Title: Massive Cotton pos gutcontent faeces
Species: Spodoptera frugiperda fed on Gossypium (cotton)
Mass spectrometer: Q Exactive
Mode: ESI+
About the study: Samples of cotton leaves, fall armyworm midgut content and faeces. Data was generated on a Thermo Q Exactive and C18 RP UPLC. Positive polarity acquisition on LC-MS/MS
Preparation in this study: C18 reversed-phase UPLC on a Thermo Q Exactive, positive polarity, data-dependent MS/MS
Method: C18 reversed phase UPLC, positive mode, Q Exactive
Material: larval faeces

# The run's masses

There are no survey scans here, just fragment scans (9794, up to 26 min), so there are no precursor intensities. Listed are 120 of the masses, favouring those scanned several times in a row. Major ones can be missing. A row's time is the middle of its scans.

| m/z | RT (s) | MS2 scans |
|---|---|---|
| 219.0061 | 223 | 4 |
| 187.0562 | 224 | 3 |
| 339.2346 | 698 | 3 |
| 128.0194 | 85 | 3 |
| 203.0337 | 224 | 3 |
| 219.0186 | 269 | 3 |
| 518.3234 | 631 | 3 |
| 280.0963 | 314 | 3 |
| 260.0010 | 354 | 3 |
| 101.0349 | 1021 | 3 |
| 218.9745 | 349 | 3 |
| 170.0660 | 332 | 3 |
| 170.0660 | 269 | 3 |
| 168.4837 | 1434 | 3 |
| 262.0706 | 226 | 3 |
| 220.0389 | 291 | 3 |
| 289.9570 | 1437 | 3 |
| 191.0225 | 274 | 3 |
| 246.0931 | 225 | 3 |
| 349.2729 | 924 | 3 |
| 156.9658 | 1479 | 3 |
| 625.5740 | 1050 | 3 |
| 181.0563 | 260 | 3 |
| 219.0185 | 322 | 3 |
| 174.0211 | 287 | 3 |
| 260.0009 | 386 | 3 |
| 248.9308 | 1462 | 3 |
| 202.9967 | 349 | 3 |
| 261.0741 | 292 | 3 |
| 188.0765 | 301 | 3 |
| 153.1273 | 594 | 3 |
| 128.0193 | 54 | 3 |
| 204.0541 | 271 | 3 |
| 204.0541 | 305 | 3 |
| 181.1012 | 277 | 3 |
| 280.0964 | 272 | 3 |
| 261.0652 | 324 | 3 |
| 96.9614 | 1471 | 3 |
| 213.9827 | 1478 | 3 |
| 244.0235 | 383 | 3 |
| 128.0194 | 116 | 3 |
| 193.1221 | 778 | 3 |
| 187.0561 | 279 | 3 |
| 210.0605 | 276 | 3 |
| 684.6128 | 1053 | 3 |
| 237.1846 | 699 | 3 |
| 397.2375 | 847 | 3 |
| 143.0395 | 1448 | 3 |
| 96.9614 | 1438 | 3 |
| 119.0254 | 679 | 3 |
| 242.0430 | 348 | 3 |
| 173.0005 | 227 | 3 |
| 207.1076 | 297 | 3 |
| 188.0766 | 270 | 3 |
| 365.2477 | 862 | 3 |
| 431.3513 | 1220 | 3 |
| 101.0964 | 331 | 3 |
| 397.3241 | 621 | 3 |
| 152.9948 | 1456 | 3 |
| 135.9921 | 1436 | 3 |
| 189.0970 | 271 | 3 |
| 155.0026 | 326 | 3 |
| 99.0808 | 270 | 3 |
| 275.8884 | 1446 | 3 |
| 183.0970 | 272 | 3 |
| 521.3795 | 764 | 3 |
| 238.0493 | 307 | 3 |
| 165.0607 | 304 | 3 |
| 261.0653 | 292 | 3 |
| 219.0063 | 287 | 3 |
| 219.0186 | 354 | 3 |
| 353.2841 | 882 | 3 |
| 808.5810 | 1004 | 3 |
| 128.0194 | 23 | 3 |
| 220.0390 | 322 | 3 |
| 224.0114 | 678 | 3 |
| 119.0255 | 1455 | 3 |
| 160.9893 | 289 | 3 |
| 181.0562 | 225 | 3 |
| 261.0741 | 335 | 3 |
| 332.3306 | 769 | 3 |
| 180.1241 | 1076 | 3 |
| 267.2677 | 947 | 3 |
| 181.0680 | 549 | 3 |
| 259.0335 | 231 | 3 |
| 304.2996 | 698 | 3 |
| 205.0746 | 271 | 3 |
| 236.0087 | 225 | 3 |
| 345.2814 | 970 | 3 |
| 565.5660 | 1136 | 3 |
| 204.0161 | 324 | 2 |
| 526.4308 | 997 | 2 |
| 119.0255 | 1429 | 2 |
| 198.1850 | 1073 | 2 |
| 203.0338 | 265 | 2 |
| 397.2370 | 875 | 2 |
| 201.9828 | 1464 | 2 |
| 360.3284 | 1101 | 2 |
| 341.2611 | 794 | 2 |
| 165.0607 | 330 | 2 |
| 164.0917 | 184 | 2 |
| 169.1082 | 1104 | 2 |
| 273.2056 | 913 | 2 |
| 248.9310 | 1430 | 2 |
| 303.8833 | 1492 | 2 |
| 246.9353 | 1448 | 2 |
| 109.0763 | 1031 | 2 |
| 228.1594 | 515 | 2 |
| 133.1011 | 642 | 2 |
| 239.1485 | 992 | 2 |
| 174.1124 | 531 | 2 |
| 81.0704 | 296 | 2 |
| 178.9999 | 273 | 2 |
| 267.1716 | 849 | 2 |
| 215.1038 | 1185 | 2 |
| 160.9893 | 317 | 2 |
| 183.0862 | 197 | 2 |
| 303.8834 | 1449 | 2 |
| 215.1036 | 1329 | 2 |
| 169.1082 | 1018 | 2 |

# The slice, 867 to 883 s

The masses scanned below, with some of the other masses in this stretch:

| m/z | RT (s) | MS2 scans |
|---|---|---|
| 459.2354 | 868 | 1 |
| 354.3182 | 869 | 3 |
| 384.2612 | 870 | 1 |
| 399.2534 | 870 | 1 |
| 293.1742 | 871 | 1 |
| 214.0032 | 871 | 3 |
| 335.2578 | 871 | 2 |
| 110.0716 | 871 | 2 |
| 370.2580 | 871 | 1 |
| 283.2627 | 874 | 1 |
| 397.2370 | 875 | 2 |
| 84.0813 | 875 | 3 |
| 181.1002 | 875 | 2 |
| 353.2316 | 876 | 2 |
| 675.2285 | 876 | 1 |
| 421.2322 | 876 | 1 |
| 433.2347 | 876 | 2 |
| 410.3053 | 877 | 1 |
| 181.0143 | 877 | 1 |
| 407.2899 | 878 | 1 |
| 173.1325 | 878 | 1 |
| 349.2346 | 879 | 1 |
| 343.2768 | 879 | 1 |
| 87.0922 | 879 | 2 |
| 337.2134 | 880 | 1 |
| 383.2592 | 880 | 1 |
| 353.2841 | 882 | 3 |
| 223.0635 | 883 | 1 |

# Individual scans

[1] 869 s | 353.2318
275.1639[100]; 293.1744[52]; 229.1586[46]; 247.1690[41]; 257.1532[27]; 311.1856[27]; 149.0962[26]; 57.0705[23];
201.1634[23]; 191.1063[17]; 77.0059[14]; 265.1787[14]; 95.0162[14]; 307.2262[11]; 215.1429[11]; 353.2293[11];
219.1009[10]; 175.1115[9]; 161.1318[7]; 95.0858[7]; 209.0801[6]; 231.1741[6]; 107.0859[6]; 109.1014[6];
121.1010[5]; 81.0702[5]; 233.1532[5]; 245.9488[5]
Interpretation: C20H33O5+; most likely C20H32O5 as [M+H]+. No structure assigned.
Annotated peaks:
57.0705 = C4H9+
81.0702 = C6H9+
95.0858 = C7H11+
107.0859 = C8H11+
109.1014 = C8H13+
121.1010 = C9H13+
149.0962 = C10H13O+
175.1115 = C12H15O+ (C8H18O4 lost)
191.1063 = C12H15O2+ (C8H18O3 lost)
231.1741 = C16H23O+ (C4H10O4 lost)
247.1690 = C16H23O2+ (C4H10O3 lost)
275.1639 = C17H23O3+
293.1744 = C17H25O4+ (C3H8O lost)
311.1856 = C17H27O5+ (C3H6 lost)
353.2293 = precursor

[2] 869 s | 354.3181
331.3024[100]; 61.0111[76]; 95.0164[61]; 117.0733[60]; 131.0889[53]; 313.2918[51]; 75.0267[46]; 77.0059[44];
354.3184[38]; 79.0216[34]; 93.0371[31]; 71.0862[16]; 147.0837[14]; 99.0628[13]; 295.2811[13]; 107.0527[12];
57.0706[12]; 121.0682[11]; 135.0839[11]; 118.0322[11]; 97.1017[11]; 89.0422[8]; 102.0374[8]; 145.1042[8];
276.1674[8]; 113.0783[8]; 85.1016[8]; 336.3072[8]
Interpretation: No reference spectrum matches. Formula: undetermined. Small ions: 97.1017 C7H13+, 85.1016 C6H13+, 71.0862 C5H11+, 57.0706 C4H9+.

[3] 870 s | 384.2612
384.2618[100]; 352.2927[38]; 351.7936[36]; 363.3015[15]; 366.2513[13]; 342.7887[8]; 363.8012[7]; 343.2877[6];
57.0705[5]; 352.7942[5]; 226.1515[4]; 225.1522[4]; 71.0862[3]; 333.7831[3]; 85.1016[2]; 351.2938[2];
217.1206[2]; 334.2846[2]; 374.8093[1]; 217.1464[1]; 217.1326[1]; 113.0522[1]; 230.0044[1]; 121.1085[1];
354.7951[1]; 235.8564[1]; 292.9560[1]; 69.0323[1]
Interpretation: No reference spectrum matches. Formula: undetermined. Mass differences fit H2O to 366.2513. Small ions: 85.1016 C6H13+, 71.0862 C5H11+, 57.0705 C4H9+.

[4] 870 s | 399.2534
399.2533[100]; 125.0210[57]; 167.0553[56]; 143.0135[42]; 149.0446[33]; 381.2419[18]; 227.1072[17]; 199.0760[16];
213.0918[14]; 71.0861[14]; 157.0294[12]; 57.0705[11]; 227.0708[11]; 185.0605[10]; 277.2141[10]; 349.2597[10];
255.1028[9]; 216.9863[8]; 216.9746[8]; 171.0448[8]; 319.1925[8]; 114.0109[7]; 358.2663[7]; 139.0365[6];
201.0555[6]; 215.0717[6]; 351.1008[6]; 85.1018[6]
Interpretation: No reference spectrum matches. Formula: undetermined. Small ions: 85.1018 C6H13+, 71.0861 C5H11+, 57.0705 C4H9+.

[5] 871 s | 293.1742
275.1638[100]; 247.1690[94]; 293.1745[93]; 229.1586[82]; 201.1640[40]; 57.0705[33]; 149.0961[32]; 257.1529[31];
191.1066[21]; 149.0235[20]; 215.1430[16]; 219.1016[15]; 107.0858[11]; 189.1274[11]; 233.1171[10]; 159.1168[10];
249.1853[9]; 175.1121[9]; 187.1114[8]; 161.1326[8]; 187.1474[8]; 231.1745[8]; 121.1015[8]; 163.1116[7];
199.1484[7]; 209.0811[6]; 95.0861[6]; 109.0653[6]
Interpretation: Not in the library, but it fragments like Terrecyclic Acid (C=C1C(=O)CC2C3CCC(C(=O)O)C12CC3(C)C) offset by +44.0262 = +C2H4O. So [M+H]+ of C17H24O4. The link is tentative.
Annotated peaks:
95.0861 = C7H11+ (C10H14O4 lost)
107.0858 = C8H11+ (C9H14O4 lost)
109.0653 = C7H9O+ (C10H16O3 lost)
121.1015 = C9H13+ (C8H12O4 lost)
149.0961 = C10H13O+ (C7H12O3 lost)
159.1168 = C12H15+ (C5H10O4 lost)
161.1326 = C12H17+ (C5H8O4 lost)
163.1116 = C11H15O+ (C6H10O3 lost)
175.1121 = C12H15O+ (C5H10O3 lost)
187.1114 = C13H15O+ (C4H10O3 lost)
189.1274 = C13H17O+ (C4H8O3 lost)
191.1066 = C12H15O2+ (C5H10O2 lost)
215.1430 = C15H19O+ (C2H6O3 lost)
219.1016 = C13H15O3+ (C4H10O lost)
229.1586 = C16H21O+ (CH2O2 + H2O lost)
231.1745 = C16H23O+ (CH2O3 lost)
247.1690 = C16H23O2+ (CH2O2 lost)
293.1745 = precursor

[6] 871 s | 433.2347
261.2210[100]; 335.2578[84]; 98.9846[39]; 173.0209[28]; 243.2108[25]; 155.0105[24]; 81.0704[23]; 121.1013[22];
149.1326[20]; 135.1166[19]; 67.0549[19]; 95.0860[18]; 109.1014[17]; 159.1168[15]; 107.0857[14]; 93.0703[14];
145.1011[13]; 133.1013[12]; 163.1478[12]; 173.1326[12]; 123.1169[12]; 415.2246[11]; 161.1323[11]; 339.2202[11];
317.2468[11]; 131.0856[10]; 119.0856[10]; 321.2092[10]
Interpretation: C21H38O7P+; most likely C21H37O7P as [M+H]+. No structure assigned.
Annotated peaks:
67.0549 = C5H7+
81.0704 = C6H9+
93.0703 = C7H9+
95.0860 = C7H11+
98.9846 = H4O4P+
107.0857 = C8H11+
109.1014 = C8H13+
119.0856 = C9H11+
121.1013 = C9H13+
123.1169 = C9H15+
131.0856 = C10H11+
133.1013 = C10H13+
135.1166 = C10H15+
145.1011 = C11H13+
149.1326 = C11H17+
155.0105 = C3H8O5P+
159.1168 = C12H15+
161.1323 = C12H17+
163.1478 = C12H19+
173.0209 = C3H10O6P+
173.1326 = C13H17+
243.2108 = C18H27+
261.2210 = C18H29O+ (C3H9O6P lost)
335.2578 = C21H35O3+ (H3PO4 lost)
415.2246 = C21H36O6P+ (H2O lost)

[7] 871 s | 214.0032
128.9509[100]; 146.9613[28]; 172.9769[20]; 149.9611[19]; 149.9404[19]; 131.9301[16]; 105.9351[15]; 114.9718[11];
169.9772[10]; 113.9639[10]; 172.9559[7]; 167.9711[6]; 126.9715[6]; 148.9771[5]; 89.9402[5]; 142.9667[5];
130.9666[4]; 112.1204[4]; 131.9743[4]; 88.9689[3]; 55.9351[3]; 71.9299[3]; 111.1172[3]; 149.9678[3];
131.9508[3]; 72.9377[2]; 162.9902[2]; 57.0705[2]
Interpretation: Reads as inorganic or metal-containing ion.

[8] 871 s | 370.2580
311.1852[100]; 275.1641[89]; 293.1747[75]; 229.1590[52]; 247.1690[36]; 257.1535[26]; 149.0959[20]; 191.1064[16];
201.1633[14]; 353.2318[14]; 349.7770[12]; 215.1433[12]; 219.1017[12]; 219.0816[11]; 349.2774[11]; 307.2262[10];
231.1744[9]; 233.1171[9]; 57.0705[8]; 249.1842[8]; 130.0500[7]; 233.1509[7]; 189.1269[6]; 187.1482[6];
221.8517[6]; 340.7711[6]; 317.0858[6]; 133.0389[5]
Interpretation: Appears at about the same time as scan 1, and the two masses fit one molecule, C20H32O5, as [M+H]+ there and [M+NH4]+ here. The ion is then C20H36NO5+.
Annotated peaks:
57.0705 = C4H9+
149.0959 = C10H13O+
187.1482 = C14H19+
191.1064 = C12H15O2+
257.1535 = C17H21O2+
275.1641 = C17H23O3+
293.1747 = C17H25O4+
311.1852 = C17H27O5+ (C3H9N lost)

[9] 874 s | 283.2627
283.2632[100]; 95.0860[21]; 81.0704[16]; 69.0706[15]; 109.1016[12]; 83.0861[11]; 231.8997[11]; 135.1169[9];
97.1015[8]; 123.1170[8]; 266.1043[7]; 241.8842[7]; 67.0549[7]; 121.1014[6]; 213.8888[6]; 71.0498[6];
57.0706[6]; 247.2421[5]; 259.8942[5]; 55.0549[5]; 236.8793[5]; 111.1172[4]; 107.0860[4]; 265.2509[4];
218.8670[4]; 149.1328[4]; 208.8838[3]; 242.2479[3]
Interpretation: C18H35O2+; most likely C18H34O2 as [M+H]+. No structure assigned.
Annotated peaks:
55.0549 = C4H7+
57.0706 = C4H9+
67.0549 = C5H7+
69.0706 = C5H9+
71.0498 = C4H7O+
81.0704 = C6H9+
83.0861 = C6H11+
95.0860 = C7H11+ (C11H24O2 lost)
97.1015 = C7H13+ (C11H22O2 lost)
107.0860 = C8H11+
109.1016 = C8H13+ (C10H22O2 lost)
111.1172 = C8H15+ (C10H20O2 lost)
121.1014 = C9H13+
123.1170 = C9H15+ (C9H20O2 lost)
135.1169 = C10H15+
149.1328 = C11H17+
247.2421 = C18H31+ (2 H2O lost)
283.2632 = precursor

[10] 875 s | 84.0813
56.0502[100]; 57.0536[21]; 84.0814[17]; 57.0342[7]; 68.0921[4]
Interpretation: Composition C5H10N+; not identified further.
Chance of each structure for C5H9N [M+H]+:
Pentanenitrile, CCCCC#N: 0.18
2-methyl-3-methylideneazetidine, C=C1CNC1C: 0.04
none of these: 0.78
Annotated peaks:
56.0502 = C3H6N+ (C2H4 lost)
84.0814 = precursor

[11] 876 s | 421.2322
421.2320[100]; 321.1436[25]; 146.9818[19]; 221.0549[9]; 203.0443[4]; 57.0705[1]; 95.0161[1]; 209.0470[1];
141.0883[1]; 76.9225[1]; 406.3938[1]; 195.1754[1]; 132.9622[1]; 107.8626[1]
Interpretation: C18H39NaO7P+; most likely C18H39O7P as [M+Na]+. No structure assigned.
Chance of each structure for C18H39O7P [M+Na]+:
Tri(butoxyethyl)phosphate, CCCCOCCOP(=O)(OCCOCCCC)OCCOCCCC: 0.17
none of these: 0.83
Annotated peaks:
146.9818 = C2H5NaO4P+
203.0443 = C6H13NaO4P+
221.0549 = C6H15NaO5P+
321.1436 = C12H27NaO6P+ (C6H12O lost)
421.2320 = precursor

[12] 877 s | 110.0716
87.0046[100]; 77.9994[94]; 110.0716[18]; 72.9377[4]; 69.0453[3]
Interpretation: Ion formula probably C5H8N3+. This spectrum alone may not be enough to confirm it. Some main peaks are unassigned, so the spectrum may be mixed.

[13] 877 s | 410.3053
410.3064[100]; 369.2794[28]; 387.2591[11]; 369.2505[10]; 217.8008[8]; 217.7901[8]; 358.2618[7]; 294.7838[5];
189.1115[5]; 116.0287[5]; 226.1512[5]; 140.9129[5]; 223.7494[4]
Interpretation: Ion formula probably C27H40NO2+.

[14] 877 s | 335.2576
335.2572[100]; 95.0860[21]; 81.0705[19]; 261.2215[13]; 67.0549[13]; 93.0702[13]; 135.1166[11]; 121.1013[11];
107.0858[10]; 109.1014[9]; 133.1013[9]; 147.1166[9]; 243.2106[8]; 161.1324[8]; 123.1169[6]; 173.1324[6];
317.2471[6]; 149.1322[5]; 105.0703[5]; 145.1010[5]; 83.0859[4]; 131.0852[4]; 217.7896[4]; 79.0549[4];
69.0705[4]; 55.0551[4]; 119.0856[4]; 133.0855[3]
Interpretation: Composition C21H35O3+; not identified further.
Annotated peaks:
55.0551 = C4H7+
67.0549 = C5H7+
69.0705 = C5H9+
79.0549 = C6H7+
81.0705 = C6H9+
83.0859 = C6H11+
93.0702 = C7H9+
95.0860 = C7H11+
105.0703 = C8H9+
107.0858 = C8H11+
109.1014 = C8H13+
119.0856 = C9H11+
121.1013 = C9H13+
123.1169 = C9H15+
131.0852 = C10H11+
133.1013 = C10H13+
135.1166 = C10H15+
145.1010 = C11H13+ (C10H22O3 lost)
147.1166 = C11H15+ (C10H20O3 lost)
149.1322 = C11H17+ (C10H18O3 lost)
161.1324 = C12H17+ (C9H18O3 lost)
173.1324 = C13H17+ (C8H18O3 lost)
243.2106 = C18H27+ (C3H8O3 lost)
261.2215 = C18H29O+ (C3H6O2 lost)
335.2572 = precursor

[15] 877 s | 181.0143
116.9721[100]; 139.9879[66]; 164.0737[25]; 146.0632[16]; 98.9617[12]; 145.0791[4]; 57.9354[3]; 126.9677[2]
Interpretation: Reads as inorganic or metal-containing ion.

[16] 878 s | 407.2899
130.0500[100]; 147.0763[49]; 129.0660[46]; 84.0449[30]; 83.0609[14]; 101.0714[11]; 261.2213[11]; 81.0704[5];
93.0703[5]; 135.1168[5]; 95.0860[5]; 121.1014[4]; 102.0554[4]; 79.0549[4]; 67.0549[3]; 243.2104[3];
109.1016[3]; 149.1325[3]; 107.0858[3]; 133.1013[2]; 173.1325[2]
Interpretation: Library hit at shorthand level: FA 18:3 amide of glutamine | C23H38N2O4 | [M+H]+. Double-bond position and branching are not determined.
Annotated peaks:
79.0549 = C6H7+
81.0704 = C6H9+
83.0609 = C4H7N2+
84.0449 = C4H6NO+
93.0703 = C7H9+
95.0860 = C7H11+
101.0714 = C4H9N2O+
102.0554 = C4H8NO2+
107.0858 = C8H11+
109.1016 = C8H13+
121.1014 = C9H13+
129.0660 = C5H9N2O2+
130.0500 = C5H8NO3+
133.1013 = C10H13+
135.1168 = C10H15+
147.0763 = C5H11N2O3+
149.1325 = C11H17+
173.1325 = C13H17+
261.2213 = C18H29O+ (C5H10N2O3 lost)

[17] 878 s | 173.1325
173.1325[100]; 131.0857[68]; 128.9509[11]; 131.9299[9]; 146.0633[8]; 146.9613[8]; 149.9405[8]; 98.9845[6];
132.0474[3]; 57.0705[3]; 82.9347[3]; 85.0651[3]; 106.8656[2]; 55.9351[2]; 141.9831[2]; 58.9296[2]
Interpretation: Composition C13H17+; not identified further.
Annotated peaks:
57.0705 = C4H9+ (C9H8 lost)
131.0857 = C10H11+ (C3H6 lost)
173.1325 = precursor

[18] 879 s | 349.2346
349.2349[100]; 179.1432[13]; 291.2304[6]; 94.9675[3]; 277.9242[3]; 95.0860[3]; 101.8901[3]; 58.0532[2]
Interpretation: Ion formula probably C19H34NaO4+. This ion alone may not settle the call.
Annotated peaks:
95.0860 = C7H11+
179.1432 = C12H19O+ (C7H15NaO3 lost)
291.2304 = C17H32NaO2+ (C2H2O2 lost)
349.2349 = precursor

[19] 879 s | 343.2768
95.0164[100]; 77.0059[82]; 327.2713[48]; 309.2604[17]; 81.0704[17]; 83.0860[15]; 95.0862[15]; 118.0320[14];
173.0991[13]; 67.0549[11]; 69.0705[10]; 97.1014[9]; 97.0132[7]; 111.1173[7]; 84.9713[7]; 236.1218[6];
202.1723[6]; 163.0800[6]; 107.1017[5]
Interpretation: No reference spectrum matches. Formula: undetermined. Small ions: 111.1173 C8H15+, 97.1014 C7H13+, 95.0862 C7H11+, 83.0860 C6H11+, 81.0704 C6H9+, 69.0705 C5H9+, 67.0549 C5H7+.

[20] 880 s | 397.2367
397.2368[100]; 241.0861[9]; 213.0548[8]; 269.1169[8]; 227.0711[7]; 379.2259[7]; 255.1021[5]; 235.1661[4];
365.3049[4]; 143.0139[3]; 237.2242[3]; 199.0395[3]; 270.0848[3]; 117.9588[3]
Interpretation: Composition C25H33O4+; not identified further.
Chance of each structure for C25H32O4 [M+H]+:
CC(C)=CCCC(C)CCc1c(O)cc(C=CC2=CC=CCC2)c(C(=O)O)c1O: 0.08
CC(C)=CCCCC(C)=CCCC1(C)Oc2oc3ccccc3c(=O)c2CC1O (in silico): 0.03
none of these: 0.89
Annotated peaks:
199.0395 = C12H7O3+ (C13H26O lost)
213.0548 = C13H9O3+ (C12H24O lost)
227.0711 = C14H11O3+ (C11H22O lost)
241.0861 = C15H13O3+ (C10H20O lost)
255.1021 = C16H15O3+ (C9H18O lost)
269.1169 = C17H17O3+ (C8H16O lost)
397.2368 = precursor

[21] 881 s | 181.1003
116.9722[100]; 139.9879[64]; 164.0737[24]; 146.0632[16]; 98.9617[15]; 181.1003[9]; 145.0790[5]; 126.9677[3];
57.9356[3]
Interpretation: Ion formula probably C6H17N2O2S+. This spectrum alone may not be enough to confirm it. Some main peaks are unassigned, so the spectrum may be mixed.

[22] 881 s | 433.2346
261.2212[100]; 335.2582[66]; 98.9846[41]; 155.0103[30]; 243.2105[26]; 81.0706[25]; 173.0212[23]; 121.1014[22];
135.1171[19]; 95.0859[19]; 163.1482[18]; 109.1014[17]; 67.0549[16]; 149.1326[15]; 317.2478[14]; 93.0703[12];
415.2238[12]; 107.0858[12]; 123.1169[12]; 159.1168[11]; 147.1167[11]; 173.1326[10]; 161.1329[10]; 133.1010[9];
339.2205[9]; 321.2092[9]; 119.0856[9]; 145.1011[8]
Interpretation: C21H38O7P+; most likely C21H37O7P as [M+H]+. No structure assigned.
Annotated peaks:
67.0549 = C5H7+
81.0706 = C6H9+
93.0703 = C7H9+
95.0859 = C7H11+
98.9846 = H4O4P+
107.0858 = C8H11+
109.1014 = C8H13+
119.0856 = C9H11+
121.1014 = C9H13+
123.1169 = C9H15+
133.1010 = C10H13+
135.1171 = C10H15+
145.1011 = C11H13+
147.1167 = C11H15+
149.1326 = C11H17+
155.0103 = C3H8O5P+
159.1168 = C12H15+
161.1329 = C12H17+
163.1482 = C12H19+
173.0212 = C3H10O6P+
173.1326 = C13H17+
243.2105 = C18H27+
261.2212 = C18H29O+ (C3H9O6P lost)
335.2582 = C21H35O3+ (H3PO4 lost)

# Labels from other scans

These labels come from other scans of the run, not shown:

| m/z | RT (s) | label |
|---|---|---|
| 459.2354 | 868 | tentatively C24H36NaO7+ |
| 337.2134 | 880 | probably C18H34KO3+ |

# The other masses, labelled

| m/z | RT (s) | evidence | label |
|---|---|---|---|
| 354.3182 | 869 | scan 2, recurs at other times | no label (perhaps background, or a peak's tail) |
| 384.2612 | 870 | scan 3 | no label |
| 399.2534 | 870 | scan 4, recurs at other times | no label (perhaps background, or a peak's tail) |
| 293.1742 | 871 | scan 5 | probably C17H24O4 [M+H]+ |
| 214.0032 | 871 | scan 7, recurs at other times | probably an inorganic or metal-containing ion (perhaps background, or a peak's tail) |
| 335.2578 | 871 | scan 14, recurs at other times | C21H35O3+ (perhaps background, or a peak's tail) |
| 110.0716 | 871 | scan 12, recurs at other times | tentatively C5H8N3+ (the spectrum may be mixed) (perhaps background, or a peak's tail) |
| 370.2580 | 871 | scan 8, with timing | probably [M+NH4]+ of the molecule that gives 353.2316 (C20H32O5) |
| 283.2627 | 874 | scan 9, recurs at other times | probably C18H34O2 [M+H]+ (perhaps background, or a peak's tail) |
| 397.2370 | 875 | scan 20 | C25H33O4+ |
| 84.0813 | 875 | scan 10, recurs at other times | C5H10N+ (perhaps background, or a peak's tail) |
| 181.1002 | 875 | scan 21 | tentatively C6H17N2O2S+ (the spectrum may be mixed) |
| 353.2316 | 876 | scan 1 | probably C20H32O5 [M+H]+ |
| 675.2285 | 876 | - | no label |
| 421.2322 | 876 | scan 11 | probably C18H39O7P [M+Na]+ |
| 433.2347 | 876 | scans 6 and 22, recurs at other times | probably C21H37O7P [M+H]+ (perhaps background, or a peak's tail) |
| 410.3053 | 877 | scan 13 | tentatively C27H40NO2+ |
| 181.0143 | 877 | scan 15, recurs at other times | probably an inorganic or metal-containing ion (perhaps background, or a peak's tail) |
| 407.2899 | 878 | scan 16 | putatively FA 18:3 amide of glutamine, C23H38N2O4 [M+H]+ |
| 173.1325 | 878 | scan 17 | C13H17+ |
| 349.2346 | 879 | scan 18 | tentatively C19H34NaO4+ |
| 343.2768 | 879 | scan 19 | no label |
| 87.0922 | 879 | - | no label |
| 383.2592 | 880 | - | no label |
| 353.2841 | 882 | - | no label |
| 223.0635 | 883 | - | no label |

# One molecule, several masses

- At 876 s, 2 masses probably come from one molecule, C20H32O5: 353.2316 [M+H]+ and 370.2580 [M+NH4]+.